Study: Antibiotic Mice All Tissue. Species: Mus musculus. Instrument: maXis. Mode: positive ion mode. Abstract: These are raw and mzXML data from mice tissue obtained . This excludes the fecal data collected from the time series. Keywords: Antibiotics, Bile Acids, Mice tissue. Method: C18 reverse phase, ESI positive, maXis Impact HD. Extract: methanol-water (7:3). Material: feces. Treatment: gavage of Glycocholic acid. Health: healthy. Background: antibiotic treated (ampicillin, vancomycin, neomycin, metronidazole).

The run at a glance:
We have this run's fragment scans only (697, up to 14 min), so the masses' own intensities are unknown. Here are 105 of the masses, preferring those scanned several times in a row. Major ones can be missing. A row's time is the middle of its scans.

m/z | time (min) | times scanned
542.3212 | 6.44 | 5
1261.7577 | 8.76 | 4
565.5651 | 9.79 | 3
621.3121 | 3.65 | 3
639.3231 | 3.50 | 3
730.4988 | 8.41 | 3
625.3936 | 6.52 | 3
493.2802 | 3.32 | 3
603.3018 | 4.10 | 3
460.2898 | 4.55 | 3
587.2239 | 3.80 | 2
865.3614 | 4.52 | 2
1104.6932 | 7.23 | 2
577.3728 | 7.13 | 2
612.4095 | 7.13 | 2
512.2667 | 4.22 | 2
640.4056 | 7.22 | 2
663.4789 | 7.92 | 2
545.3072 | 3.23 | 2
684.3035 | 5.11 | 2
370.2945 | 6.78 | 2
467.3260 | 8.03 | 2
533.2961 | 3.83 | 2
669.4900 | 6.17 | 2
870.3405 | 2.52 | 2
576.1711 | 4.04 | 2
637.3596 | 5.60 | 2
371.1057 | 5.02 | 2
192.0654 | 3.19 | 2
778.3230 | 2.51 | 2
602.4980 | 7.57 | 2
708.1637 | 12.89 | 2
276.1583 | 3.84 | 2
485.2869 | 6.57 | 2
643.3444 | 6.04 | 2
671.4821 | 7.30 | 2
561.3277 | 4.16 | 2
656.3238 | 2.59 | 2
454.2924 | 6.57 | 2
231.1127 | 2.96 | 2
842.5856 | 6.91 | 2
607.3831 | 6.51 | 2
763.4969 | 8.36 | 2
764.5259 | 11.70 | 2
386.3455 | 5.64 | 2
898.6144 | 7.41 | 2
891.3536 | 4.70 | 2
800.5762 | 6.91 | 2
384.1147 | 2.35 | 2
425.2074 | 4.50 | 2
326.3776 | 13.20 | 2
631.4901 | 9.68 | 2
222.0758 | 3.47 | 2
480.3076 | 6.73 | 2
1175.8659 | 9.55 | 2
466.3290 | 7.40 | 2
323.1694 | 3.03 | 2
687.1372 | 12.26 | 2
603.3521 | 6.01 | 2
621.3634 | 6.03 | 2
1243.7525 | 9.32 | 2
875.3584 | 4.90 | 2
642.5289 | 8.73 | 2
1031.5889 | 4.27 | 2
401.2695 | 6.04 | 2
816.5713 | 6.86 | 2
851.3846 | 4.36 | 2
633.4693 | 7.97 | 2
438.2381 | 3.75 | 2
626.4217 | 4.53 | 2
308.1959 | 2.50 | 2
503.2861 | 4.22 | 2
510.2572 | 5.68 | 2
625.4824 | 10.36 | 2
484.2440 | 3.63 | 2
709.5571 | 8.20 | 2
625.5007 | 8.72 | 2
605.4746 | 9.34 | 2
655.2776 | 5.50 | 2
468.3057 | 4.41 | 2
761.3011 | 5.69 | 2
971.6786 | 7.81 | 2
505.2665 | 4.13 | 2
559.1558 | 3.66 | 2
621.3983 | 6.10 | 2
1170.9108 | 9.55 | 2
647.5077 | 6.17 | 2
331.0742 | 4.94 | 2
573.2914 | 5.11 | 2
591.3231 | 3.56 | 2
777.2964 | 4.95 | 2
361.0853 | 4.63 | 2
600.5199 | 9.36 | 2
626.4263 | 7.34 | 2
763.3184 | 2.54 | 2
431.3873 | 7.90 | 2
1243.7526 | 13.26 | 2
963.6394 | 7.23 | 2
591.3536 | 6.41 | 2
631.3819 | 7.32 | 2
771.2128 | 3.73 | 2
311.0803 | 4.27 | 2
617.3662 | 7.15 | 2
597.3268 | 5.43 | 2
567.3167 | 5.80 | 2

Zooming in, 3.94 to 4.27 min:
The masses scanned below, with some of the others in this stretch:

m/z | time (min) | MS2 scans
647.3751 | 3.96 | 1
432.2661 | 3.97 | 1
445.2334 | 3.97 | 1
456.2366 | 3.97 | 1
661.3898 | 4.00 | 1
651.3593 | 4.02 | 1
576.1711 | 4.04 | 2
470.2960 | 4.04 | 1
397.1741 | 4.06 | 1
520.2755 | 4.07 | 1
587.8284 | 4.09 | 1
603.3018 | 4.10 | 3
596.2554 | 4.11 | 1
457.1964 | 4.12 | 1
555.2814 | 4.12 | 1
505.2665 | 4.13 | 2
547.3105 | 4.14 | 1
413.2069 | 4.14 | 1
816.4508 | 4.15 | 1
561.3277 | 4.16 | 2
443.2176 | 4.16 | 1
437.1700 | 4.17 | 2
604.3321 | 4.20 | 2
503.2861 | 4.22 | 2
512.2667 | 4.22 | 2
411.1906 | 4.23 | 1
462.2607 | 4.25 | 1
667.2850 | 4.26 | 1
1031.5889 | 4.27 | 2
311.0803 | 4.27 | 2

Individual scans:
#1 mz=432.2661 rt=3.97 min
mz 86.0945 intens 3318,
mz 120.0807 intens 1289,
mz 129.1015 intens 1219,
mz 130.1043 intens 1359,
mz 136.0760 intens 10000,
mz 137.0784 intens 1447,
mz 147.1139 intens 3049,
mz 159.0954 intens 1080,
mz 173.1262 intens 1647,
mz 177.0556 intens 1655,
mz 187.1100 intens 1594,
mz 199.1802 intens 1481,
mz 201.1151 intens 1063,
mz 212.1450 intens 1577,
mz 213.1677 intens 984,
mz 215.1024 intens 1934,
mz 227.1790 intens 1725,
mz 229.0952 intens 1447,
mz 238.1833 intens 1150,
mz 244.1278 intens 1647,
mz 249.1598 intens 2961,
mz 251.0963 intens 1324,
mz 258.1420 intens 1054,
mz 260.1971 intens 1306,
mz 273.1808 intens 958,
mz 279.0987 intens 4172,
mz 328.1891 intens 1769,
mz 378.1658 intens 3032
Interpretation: Fragments with one fitting formula: 136.0760 C8H10NO+, 120.0807 C8H10N+. Possible markers: 136.0760 (tyrosine immonium).

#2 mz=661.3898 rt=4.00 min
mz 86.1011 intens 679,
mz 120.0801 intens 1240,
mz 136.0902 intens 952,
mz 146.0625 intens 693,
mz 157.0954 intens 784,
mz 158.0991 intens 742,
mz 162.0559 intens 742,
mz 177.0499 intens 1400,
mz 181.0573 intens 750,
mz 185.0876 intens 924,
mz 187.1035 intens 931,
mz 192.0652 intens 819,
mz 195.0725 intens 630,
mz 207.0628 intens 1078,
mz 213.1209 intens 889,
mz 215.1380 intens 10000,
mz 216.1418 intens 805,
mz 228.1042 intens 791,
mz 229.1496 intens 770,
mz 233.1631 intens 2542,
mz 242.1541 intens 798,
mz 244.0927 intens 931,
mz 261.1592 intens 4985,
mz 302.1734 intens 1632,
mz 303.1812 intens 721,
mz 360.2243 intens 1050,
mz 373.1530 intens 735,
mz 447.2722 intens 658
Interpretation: Likely formula C33H52N6O8 ([M+H]+, ion C33H53N6O8+). Confidence 0.90. Class: Polypeptides. This scan alone may not settle the call.
Candidates for C33H52N6O8 [M+H]+, with the chance of each: CC(C)CC(NC(=O)C(N)Cc1ccccc1)C(=O)NC(C(=O)NC(CO)C(=O)N1CCCC1C(=O)NC(C(=O)O)C(C)C)C(C)C (in silico) 8% | CCC(C)C(NC(=O)C(N)Cc1ccccc1)C(=O)NC(C(=O)NC(CO)C(=O)N1CCCC1C(=O)NC(C(=O)O)C(C)C)C(C)C (in silico) 4% | something else 88%
Assigned peaks: m/z 120.0801 C8H10N+ | m/z 177.0499 C5H9N2O5+ | m/z 192.0652 C10H10NO3+ | m/z 195.0725 C4H11N4O5+ | m/z 207.0628 C7H7N6O2+ | m/z 215.1380 C10H19N2O3+ | m/z 233.1631 C12H19N5+• | m/z 242.1541 C16H20NO+ | m/z 244.0927 C9H14N3O5+ | m/z 261.1592 C15H21N2O2+ | m/z 360.2243 C15H30N5O5+

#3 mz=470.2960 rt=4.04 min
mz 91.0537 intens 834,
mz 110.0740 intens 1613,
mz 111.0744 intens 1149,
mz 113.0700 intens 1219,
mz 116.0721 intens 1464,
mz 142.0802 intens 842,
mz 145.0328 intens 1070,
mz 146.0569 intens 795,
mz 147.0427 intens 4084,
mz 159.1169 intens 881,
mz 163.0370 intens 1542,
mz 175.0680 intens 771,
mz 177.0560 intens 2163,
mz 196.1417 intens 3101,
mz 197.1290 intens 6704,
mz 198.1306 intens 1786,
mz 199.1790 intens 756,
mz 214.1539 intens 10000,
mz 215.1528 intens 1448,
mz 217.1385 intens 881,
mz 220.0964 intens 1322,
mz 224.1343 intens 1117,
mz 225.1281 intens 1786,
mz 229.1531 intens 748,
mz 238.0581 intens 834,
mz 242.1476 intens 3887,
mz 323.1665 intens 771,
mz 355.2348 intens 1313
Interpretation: Fragments with one fitting formula: 159.1169 C12H15+, 113.0700 C5H9N2O+, 91.0537 C7H7+.

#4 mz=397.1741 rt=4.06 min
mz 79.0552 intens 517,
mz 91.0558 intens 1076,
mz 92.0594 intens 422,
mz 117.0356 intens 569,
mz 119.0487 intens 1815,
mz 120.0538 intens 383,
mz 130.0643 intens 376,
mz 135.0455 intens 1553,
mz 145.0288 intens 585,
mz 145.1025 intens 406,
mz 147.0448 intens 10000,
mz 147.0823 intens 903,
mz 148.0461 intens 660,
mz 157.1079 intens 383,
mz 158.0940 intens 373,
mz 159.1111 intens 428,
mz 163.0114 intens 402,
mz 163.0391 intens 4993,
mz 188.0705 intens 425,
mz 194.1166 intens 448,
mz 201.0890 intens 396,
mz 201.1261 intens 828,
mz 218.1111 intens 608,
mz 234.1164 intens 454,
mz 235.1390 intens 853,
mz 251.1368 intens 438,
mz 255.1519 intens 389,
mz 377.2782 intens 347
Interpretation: Likely formula C22H24N2O5 ([M+H]+, ion C22H25N2O5+). Confidence 0.80. Class: Cinnamic acids and derivatives.
Candidates for C22H24N2O5 [M+H]+, with the chance of each: O=C(C=Cc1ccc(O)cc1)NCCCCNC(=O)C=Cc1ccc(O)c(O)c1 40% | something else 60%
Assigned peaks: m/z 119.0487 C8H7O+ | m/z 145.0288 C9H5O2+ | m/z 147.0448 C9H7O2+ | m/z 163.0391 C9H7O3+ | m/z 188.0705 C11H10NO2+ | m/z 194.1166 C11H16NO2+ | m/z 201.1261 C14H17O+

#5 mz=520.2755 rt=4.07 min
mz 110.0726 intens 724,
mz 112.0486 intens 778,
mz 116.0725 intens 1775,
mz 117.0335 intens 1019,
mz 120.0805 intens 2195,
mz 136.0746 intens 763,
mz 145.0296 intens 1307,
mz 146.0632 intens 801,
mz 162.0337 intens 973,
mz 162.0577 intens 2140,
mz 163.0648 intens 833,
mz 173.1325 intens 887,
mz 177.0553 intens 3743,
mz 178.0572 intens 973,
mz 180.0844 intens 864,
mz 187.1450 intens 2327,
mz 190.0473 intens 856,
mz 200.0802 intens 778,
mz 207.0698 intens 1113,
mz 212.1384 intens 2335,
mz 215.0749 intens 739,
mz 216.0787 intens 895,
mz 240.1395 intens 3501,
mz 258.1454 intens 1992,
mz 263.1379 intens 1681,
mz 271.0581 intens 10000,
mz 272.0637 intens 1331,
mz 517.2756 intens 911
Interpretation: Fragments with one fitting formula: 173.1325 C13H17+, 120.0805 C8H10N+. Possible markers: 120.0805 (phenylalanine immonium).

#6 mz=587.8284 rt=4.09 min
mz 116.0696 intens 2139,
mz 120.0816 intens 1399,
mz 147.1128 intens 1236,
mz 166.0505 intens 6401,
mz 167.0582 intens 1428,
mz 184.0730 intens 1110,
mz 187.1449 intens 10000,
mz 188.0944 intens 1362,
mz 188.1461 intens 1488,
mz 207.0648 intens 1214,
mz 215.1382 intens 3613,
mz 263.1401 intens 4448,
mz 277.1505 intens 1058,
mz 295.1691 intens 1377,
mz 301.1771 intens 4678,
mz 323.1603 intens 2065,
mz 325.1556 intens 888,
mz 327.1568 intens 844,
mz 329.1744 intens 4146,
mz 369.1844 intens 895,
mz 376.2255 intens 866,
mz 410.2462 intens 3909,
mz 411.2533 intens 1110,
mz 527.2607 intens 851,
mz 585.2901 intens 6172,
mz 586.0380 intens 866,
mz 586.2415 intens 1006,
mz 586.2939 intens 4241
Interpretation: Fragments with one fitting formula: 147.1128 C6H15N2O2+, 116.0696 C5H10NO2+.

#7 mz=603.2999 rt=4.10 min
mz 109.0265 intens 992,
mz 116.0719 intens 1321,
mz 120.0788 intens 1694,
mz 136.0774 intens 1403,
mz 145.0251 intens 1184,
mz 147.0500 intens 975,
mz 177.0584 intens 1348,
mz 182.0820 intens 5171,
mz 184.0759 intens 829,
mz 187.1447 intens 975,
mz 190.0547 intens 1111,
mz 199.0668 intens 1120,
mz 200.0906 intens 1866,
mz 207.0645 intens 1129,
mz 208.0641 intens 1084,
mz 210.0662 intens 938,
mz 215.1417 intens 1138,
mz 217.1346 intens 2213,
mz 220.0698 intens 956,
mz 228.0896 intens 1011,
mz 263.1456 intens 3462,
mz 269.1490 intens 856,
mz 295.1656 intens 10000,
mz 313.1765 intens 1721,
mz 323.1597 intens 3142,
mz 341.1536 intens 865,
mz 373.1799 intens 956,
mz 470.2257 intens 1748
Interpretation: Likely formula C30H42N4O9 ([M+H]+, ion C30H43N4O9+). Confidence 0.83. Class: Carboxylic acids and derivatives. This scan alone may not settle the call.
Assigned peaks: m/z 184.0759 C12H10NO+ | m/z 187.1447 C9H19N2O2+ | m/z 200.0906 C9H14NO4+ | m/z 207.0645 C11H11O4+ | m/z 210.0662 C12H8N3O+ | m/z 228.0896 C13H12N2O2+• | m/z 269.1490 C13H21N2O4+ | m/z 295.1656 C15H23N2O4+ | m/z 313.1765 C15H25N2O5+ | m/z 323.1597 C16H23N2O5+ | m/z 341.1536 C12H25N2O9+

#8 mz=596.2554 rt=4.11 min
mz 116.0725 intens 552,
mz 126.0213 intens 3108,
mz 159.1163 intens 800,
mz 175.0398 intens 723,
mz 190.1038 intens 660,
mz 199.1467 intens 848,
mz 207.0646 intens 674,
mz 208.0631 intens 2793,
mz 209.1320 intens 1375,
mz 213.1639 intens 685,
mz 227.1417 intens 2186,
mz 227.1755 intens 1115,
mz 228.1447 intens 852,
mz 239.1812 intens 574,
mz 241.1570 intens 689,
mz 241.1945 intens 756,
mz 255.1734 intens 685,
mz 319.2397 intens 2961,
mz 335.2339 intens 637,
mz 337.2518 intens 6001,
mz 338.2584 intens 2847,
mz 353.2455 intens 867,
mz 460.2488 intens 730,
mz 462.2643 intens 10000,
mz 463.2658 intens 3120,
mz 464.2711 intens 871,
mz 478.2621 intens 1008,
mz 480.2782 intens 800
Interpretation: Tentatively 3-Sulfocholyltaurine, CC(CCC(=O)NCCS(=O)(=O)O)C1CCC2C3C(O)CC4CC(OS(=O)(=O)O)CCC4(C)C3CC(O)C12C or a related isomer (C26H45NO10S2, [M+H]+). Confidence 0.52. Class: Steroids and steroid derivatives.
Candidates for C26H45NO10S2 [M+H]+, with the chance of each: 3-Sulfocholyltaurine, CC(CCC(=O)NCCS(=O)(=O)O)C1CCC2C3C(O)CC4CC(OS(=O)(=O)O)CCC4(C)C3CC(O)C12C 40% | CC(CCC(=O)NCCS(=O)(=O)O)C1CCC2C3C(OS(=O)(=O)O)CC4CC(O)CCC4(C)C3CC(O)C12C 13% | CC(CCC(=O)NCCS(=O)(=O)O)C1CCC2C3C(OS(=O)(=O)O)C(O)C4CC(O)CCC4(C)C3CCC12C 6% | something else 41%
Assigned peaks: m/z 126.0213 C2H8NO3S+ | m/z 159.1163 C12H15+ | m/z 207.0646 C11H11O4+ | m/z 208.0631 C7H14NO4S+ | m/z 209.1320 C16H17+ | m/z 213.1639 C16H21+ | m/z 227.1417 C16H19O+ | m/z 239.1812 C15H27S+ | m/z 241.1570 C17H21O+ | m/z 241.1945 C18H25+ | m/z 255.1734 C18H23O+ | m/z 319.2397 C24H31+ | m/z 337.2518 C24H33O+ | m/z 338.2584 C24H34O+• | m/z 353.2455 C24H33O2+

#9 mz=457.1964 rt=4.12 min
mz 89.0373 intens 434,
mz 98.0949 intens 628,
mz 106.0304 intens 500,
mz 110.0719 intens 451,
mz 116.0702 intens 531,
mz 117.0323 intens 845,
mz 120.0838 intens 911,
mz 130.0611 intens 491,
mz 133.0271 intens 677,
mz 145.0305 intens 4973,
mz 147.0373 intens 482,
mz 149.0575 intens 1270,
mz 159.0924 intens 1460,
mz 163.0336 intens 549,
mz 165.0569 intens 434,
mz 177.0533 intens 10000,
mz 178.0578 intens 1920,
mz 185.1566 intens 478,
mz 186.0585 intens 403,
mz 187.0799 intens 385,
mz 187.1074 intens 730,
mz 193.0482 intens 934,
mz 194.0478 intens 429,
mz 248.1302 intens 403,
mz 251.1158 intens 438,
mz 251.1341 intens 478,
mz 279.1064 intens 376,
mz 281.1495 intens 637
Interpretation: Likely formula C24H28N2O7 ([M+H]+, ion C24H29N2O7+). Confidence 0.90. Class: Cinnamic acids and derivatives.
Assigned peaks: m/z 116.0702 C5H10NO2+ | m/z 117.0323 C8H5O+ | m/z 177.0533 C10H9O3+ | m/z 187.1074 C8H15N2O3+ | m/z 193.0482 C10H9O4+ | m/z 281.1495 C14H21N2O4+

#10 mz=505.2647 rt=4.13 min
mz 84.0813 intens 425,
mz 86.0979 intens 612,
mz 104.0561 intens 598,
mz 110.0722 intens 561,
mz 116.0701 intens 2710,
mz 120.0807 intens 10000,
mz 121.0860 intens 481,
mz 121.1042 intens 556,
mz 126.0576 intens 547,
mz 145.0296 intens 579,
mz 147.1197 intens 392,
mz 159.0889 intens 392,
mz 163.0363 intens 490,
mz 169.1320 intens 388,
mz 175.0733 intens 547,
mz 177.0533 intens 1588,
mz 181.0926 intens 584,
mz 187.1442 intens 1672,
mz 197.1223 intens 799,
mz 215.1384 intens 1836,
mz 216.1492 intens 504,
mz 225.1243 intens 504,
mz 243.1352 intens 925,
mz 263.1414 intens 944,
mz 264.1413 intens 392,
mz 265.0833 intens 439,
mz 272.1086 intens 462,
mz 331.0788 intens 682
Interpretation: Best ion formula, uncertain: C25H37N4O7+. Confidence 0.54.
Assigned peaks: m/z 84.0813 C5H10N+ | m/z 116.0701 C5H10NO2+ | m/z 120.0807 C8H10N+ | m/z 181.0926 C4H13N4O4+ | m/z 187.1442 C9H19N2O2+ | m/z 215.1384 C10H19N2O3+ | m/z 216.1492 C13H18N3+

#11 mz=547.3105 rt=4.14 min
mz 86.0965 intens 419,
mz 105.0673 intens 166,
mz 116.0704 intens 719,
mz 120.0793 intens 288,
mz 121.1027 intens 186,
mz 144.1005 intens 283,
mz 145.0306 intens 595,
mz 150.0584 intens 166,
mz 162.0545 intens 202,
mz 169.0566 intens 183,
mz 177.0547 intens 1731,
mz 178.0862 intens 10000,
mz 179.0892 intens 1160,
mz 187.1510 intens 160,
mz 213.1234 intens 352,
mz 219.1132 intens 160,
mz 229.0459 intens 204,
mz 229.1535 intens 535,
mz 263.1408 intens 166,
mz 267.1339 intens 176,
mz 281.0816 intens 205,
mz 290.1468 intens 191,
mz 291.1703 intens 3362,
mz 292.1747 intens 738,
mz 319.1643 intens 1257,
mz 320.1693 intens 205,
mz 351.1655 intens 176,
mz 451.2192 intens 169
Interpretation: Likely formula C28H42N4O7 ([M+H]+, ion C28H43N4O7+). Confidence 0.78.
Assigned peaks: m/z 86.0965 C5H12N+ | m/z 116.0704 C5H10NO2+ | m/z 177.0547 C10H9O3+ | m/z 178.0862 C10H12NO2+ | m/z 229.1535 C11H21N2O3+ | m/z 291.1703 C16H23N2O3+ | m/z 319.1643 C17H23N2O4+

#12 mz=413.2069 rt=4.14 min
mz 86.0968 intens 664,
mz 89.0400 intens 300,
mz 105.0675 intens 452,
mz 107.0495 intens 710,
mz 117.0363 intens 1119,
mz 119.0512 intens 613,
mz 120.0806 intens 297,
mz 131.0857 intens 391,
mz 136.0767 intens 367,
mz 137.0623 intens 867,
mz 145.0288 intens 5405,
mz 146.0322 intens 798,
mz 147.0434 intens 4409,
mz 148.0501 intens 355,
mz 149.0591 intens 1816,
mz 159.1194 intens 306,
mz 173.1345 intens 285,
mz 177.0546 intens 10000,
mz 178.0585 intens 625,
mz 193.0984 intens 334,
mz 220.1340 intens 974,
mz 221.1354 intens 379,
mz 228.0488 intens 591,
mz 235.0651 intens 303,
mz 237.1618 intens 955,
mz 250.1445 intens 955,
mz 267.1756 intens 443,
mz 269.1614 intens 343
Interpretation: Likely formula C23H28N2O5 ([M+H]+, ion C23H29N2O5+). Confidence 0.84. Class: Cinnamic acids and derivatives.
Candidates for C23H28N2O5 [M+H]+, with the chance of each: COc1cc(C=CC(=O)NCCCCNC(=O)CCc2ccc(O)cc2)ccc1O (in silico) 15% | COc1cc(C=CC(=O)N(CCCCN)C(=O)CCc2ccc(O)cc2)ccc1O (in silico) 3% | something else 82%
Assigned peaks: m/z 86.0968 C5H12N+ | m/z 107.0495 C7H7O+ | m/z 145.0288 C9H5O2+ | m/z 147.0434 C9H7O2+ | m/z 149.0591 C9H9O2+ | m/z 177.0546 C10H9O3+ | m/z 220.1340 C13H18NO2+ | m/z 250.1445 C14H20NO3+

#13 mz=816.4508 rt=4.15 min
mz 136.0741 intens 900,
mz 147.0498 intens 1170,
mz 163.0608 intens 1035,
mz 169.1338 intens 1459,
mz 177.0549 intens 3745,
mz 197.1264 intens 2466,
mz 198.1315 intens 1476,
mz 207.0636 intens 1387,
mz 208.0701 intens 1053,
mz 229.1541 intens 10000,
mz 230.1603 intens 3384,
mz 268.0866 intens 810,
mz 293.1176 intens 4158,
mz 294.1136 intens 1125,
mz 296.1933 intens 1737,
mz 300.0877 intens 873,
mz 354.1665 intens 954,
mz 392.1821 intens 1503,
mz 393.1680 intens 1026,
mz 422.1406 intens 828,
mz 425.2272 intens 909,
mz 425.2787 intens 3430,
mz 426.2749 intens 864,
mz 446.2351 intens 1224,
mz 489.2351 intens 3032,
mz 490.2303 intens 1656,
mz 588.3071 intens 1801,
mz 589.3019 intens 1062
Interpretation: Fragments with one fitting formula: 169.1338 C9H17N2O+.

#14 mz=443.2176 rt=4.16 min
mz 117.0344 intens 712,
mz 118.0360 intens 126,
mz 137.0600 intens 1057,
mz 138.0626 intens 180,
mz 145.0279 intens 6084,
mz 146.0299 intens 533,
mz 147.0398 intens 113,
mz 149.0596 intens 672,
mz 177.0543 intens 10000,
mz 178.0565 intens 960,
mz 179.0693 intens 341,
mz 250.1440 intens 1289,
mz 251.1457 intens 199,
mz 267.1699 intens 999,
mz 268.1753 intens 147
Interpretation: The ion is C24H31N2O6+. Confidence 0.95. Class: Cinnamic acids and derivatives.
Assigned peaks: m/z 137.0600 C8H9O2+ | m/z 145.0279 C9H5O2+ | m/z 149.0596 C9H9O2+ | m/z 177.0543 C10H9O3+ | m/z 250.1440 C14H20NO3+ | m/z 267.1699 C14H23N2O3+

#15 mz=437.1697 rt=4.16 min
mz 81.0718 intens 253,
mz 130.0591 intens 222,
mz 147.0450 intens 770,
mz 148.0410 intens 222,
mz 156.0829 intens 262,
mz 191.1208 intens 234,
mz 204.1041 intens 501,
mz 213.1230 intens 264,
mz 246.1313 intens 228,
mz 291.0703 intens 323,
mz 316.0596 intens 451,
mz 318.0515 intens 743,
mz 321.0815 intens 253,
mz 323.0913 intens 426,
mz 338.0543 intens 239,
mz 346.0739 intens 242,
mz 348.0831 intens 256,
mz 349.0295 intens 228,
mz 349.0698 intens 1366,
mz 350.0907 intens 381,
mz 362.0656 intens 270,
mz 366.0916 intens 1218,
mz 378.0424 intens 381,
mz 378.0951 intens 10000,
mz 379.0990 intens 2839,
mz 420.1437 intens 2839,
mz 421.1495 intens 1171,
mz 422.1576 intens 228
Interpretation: Tentative formulas, best first: C16H29N4O8S+ 0.32. Losses from the precursor: NH3 to 420.1437, C3H9N to 378.0951.

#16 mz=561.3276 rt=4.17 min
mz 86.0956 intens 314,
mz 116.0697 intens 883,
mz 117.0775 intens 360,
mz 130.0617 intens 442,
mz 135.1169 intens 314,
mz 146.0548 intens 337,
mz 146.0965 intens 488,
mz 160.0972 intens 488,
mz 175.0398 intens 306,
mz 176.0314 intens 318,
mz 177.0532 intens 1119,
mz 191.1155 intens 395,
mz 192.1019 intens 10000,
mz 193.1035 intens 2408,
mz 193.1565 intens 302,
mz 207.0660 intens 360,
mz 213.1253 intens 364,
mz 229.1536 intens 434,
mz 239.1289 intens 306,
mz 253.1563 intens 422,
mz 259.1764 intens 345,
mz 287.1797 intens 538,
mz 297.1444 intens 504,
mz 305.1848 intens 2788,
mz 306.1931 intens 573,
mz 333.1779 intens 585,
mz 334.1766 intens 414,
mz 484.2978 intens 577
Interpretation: Likely formula C29H44N4O7 ([M+H]+, ion C29H45N4O7+). Confidence 0.89.
Assigned peaks: m/z 116.0697 C5H10NO2+ | m/z 130.0617 C4H8N3O2+ | m/z 146.0965 C10H12N+ | m/z 160.0972 C7H14NO3+ | m/z 177.0532 C8H7N3O2+• | m/z 192.1019 C11H14NO2+ | m/z 229.1536 C11H21N2O3+ | m/z 287.1797 C22H23+ | m/z 297.1444 C14H21N2O5+ | m/z 305.1848 C17H25N2O3+ | m/z 334.1766 C17H24N3O4+

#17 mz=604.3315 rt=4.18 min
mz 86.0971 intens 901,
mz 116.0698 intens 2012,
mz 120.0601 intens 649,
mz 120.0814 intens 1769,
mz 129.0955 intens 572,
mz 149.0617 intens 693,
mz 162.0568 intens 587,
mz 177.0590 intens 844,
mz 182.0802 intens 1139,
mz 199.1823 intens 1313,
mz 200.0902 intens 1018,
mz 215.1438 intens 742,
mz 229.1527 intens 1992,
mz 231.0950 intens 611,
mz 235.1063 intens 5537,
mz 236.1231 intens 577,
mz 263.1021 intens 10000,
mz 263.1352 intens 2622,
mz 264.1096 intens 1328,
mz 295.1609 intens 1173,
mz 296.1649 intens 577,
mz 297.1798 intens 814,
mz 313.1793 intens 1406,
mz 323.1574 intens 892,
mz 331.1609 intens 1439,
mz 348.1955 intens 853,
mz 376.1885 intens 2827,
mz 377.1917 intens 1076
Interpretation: Likely formula C30H45N5O8 ([M+H]+, ion C30H46N5O8+). Confidence 0.78.
Assigned peaks: m/z 86.0971 C5H12N+ | m/z 116.0698 C5H10NO2+ | m/z 120.0814 C8H10N+ | m/z 182.0802 C9H12NO3+ | m/z 200.0902 C7H12N4O3+• | m/z 235.1063 C12H15N2O3+ | m/z 236.1231 C8H18N3O5+ | m/z 263.1021 C13H15N2O4+ | m/z 263.1352 C9H19N4O5+ | m/z 264.1096 C11H14N5O3+ | m/z 295.1609 C10H23N4O6+ | m/z 297.1798 C15H25N2O4+ | m/z 313.1793 C20H25O3+ | m/z 331.1609 C13H23N4O6+ | m/z 348.1955 C23H26NO2+ | m/z 376.1885 C21H28O6+•

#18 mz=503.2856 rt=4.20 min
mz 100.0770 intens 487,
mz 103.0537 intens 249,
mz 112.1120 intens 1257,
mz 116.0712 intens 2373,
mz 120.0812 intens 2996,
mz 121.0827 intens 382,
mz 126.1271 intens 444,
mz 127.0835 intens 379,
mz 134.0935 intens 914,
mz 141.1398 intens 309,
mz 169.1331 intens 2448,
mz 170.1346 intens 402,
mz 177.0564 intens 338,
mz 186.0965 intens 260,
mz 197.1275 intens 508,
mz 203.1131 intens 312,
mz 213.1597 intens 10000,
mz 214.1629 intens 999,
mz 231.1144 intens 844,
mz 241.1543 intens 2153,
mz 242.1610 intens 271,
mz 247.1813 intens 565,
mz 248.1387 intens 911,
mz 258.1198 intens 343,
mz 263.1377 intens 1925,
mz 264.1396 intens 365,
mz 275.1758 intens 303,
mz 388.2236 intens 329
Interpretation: Likely formula C26H38N4O6 ([M+H]+, ion C26H39N4O6+). Confidence 0.92.
Assigned peaks: m/z 112.1120 C7H14N+ | m/z 116.0712 C5H10NO2+ | m/z 120.0812 C8H10N+ | m/z 126.1271 C8H16N+ | m/z 169.1331 C9H17N2O+ | m/z 197.1275 C10H17N2O2+ | m/z 213.1597 C11H21N2O2+ | m/z 241.1543 C12H21N2O3+ | m/z 247.1813 C15H23N2O+ | m/z 248.1387 C13H18N3O2+ | m/z 263.1377 C14H19N2O3+

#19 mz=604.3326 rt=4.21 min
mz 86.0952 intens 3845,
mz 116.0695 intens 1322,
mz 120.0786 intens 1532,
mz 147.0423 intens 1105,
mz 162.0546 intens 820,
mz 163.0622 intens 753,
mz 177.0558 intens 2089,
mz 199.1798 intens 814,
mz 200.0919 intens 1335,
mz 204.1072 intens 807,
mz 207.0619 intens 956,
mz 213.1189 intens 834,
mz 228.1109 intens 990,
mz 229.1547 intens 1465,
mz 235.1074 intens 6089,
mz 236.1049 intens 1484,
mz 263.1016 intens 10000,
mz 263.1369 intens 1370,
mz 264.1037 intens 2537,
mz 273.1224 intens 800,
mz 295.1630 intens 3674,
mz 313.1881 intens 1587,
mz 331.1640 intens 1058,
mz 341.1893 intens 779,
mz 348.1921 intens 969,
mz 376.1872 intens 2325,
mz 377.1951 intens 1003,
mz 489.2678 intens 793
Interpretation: Likely formula C30H45N5O8 ([M+H]+, ion C30H46N5O8+). Confidence 0.77.
Assigned peaks: m/z 116.0695 C5H10NO2+ | m/z 147.0423 C7H5N3O+• | m/z 162.0546 C9H8NO2+ | m/z 199.1798 C11H23N2O+ | m/z 213.1189 C5H17N4O5+ | m/z 229.1547 C11H21N2O3+ | m/z 235.1074 C12H15N2O3+ | m/z 263.1016 C13H15N2O4+ | m/z 273.1224 C15H17N2O3+ | m/z 331.1640 C18H23N2O4+ | m/z 348.1921 C18H26N3O4+ | m/z 377.1951 C21H29O6+ | m/z 489.2678 C25H37N4O6+

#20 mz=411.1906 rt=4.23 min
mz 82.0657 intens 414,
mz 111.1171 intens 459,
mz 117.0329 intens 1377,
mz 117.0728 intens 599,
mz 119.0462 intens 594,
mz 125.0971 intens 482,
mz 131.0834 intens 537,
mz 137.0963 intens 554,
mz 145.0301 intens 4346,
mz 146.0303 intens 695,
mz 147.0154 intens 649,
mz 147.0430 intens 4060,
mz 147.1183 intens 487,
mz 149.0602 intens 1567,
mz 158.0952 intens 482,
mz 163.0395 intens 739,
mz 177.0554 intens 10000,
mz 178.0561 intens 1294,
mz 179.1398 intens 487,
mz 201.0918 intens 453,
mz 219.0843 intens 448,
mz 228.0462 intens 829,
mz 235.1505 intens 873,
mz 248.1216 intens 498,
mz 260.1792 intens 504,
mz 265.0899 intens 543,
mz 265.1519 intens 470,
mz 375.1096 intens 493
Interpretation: Best ion formula, uncertain: C23H27N2O5+. This scan alone may not settle the call.

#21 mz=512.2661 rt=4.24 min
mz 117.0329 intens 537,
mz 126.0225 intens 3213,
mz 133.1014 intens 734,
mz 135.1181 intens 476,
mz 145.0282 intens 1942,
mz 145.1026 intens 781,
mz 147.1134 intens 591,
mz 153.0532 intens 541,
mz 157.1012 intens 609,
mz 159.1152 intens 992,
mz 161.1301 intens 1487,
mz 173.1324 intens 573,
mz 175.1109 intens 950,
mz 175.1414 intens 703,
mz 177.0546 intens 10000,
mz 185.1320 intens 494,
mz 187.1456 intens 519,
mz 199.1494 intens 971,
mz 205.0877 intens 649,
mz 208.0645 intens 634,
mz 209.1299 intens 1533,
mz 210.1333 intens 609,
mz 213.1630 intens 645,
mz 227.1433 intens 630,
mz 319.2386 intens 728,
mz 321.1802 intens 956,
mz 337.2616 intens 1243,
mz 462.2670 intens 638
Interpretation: The ion is C26H42NO7S+. Confidence 0.94. Class: Steroids and steroid derivatives. This scan alone may not settle the call.
Assigned peaks: m/z 117.0329 C8H5O+ | m/z 126.0225 C2H8NO3S+ | m/z 133.1014 C10H13+ | m/z 145.0282 C9H5O2+ | m/z 157.1012 C12H13+ | m/z 173.1324 C13H17+ | m/z 175.1109 C12H15O+ | m/z 177.0546 C10H9O3+ | m/z 185.1320 C14H17+ | m/z 208.0645 C7H14NO4S+ | m/z 213.1630 C16H21+ | m/z 227.1433 C16H19O+ | m/z 337.2616 C20H35NO3+•

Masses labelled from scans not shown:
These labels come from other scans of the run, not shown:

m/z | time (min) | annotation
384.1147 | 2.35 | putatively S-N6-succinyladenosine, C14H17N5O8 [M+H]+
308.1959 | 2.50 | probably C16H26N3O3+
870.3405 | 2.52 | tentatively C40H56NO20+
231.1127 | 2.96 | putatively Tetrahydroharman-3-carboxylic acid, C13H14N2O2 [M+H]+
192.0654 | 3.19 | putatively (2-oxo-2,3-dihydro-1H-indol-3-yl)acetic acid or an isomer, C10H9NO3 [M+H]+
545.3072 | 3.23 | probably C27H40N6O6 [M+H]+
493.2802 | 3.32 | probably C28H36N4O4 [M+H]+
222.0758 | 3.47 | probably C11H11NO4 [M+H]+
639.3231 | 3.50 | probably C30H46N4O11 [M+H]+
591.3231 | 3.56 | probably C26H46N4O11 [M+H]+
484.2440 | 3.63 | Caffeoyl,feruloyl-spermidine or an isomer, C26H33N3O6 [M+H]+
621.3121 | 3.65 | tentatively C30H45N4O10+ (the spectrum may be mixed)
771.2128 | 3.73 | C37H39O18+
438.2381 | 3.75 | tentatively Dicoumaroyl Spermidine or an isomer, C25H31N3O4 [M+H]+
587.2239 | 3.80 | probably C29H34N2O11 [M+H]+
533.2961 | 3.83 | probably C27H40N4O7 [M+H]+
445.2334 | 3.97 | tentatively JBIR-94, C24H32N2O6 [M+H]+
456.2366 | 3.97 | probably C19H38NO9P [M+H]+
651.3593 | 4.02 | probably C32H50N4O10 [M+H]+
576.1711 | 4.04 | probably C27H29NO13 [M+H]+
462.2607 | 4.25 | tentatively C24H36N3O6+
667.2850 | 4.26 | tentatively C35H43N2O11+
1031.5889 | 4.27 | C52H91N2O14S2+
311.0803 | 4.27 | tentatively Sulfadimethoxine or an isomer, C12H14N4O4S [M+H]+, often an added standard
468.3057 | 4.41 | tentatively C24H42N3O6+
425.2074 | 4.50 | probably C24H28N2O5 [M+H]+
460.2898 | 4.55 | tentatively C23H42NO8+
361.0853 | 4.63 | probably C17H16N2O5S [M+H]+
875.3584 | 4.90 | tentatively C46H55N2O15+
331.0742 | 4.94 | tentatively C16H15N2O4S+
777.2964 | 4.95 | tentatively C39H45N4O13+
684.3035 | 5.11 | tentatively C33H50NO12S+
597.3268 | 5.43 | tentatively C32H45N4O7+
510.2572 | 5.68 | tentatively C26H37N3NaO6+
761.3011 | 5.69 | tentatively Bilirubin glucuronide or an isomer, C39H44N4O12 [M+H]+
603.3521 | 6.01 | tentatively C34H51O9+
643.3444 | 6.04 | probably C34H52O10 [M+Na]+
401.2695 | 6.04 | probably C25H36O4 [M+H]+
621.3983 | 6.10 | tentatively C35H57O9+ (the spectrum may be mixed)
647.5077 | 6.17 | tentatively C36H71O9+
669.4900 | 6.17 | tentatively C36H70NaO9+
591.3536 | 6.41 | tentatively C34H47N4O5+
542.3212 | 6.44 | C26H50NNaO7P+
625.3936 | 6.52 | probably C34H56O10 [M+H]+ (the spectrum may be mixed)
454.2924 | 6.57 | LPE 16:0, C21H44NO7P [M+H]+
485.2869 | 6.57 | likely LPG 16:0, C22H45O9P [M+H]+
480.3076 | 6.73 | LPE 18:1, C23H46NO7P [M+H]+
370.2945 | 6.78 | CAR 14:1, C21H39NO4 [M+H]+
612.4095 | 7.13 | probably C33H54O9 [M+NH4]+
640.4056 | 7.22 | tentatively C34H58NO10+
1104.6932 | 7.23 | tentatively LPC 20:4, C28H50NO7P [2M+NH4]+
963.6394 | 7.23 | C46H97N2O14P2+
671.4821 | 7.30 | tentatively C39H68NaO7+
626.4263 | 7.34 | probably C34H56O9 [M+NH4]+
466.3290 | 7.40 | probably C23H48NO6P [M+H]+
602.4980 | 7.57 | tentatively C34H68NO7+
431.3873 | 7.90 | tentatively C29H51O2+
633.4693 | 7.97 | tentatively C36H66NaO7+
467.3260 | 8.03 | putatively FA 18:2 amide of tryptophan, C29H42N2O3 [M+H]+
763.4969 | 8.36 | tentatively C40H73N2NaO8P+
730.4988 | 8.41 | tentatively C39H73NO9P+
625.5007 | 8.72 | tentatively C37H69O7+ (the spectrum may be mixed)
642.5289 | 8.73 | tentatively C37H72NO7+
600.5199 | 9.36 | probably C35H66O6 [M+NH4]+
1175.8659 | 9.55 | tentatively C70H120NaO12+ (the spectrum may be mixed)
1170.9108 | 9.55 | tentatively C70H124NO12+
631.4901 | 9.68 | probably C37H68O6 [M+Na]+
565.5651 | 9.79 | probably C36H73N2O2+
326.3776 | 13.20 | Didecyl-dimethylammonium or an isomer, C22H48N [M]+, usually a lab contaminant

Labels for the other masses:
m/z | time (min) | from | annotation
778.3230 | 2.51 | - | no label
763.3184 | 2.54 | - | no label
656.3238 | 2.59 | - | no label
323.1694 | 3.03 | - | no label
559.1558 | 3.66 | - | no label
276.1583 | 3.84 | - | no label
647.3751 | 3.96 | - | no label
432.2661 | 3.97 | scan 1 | no label
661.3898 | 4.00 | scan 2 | probably C33H52N6O8 [M+H]+
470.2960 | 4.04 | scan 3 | no label
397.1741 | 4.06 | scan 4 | probably C22H24N2O5 [M+H]+
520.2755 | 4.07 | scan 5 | no label
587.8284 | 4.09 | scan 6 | no label
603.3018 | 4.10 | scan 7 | probably C30H42N4O9 [M+H]+
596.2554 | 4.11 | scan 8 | tentatively 3-Sulfocholyltaurine or an isomer, C26H45NO10S2 [M+H]+
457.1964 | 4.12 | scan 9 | probably C24H28N2O7 [M+H]+
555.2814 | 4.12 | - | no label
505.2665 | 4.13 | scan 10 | tentatively C25H37N4O7+
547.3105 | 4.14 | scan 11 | probably C28H42N4O7 [M+H]+
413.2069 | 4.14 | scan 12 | probably C23H28N2O5 [M+H]+
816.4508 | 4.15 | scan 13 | no label
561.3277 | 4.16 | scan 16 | probably C29H44N4O7 [M+H]+
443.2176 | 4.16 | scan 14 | C24H31N2O6+
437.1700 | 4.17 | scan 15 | no label
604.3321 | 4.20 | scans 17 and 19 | probably C30H45N5O8 [M+H]+
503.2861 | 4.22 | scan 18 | probably C26H38N4O6 [M+H]+
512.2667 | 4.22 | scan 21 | probably C26H42NO7S+
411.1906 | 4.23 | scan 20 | tentatively C23H27N2O5+
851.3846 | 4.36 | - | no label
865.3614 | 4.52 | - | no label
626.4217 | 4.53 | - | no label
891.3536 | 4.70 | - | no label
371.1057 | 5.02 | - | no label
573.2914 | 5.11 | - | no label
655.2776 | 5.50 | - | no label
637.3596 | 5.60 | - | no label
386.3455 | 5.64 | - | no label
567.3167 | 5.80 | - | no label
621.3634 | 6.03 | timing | probably [M+H]+ of the molecule that gives 643.3444 (C34H52O10)
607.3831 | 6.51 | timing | probably [M+H-H2O]+ of the molecule that gives 625.3936 (C34H56O10)
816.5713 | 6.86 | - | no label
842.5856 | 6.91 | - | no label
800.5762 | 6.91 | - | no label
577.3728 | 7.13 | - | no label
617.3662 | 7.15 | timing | probably [M+Na]+ of the molecule that gives 612.4095 (C33H54O9)
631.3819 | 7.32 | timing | probably [M+Na]+ of the molecule that gives 626.4263 (C34H56O9)
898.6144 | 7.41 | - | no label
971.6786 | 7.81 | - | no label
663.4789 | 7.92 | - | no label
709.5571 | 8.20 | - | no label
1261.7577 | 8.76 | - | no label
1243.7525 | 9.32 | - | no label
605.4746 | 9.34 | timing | probably [M+Na]+ of the molecule that gives 600.5199 (C35H66O6)
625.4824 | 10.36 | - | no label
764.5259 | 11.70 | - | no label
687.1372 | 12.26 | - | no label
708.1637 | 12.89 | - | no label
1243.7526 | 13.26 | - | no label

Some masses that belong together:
- At 6.04 min, 2 masses probably come from one molecule, C34H52O10: 643.3444 [M+Na]+ and 621.3634 [M+H]+.
- At 6.52 min, 2 masses probably come from one molecule, C34H56O10: 625.3936 [M+H]+ and 607.3831 [M+H-H2O]+.
- At 7.13 min, 2 masses probably come from one molecule, C33H54O9: 612.4095 [M+NH4]+ and 617.3662 [M+Na]+.
- At 7.34 min, 2 masses probably come from one molecule, C34H56O9: 626.4263 [M+NH4]+ and 631.3819 [M+Na]+.
- At 9.36 min, 2 masses probably come from one molecule, C35H66O6: 600.5199 [M+NH4]+ and 605.4746 [M+Na]+.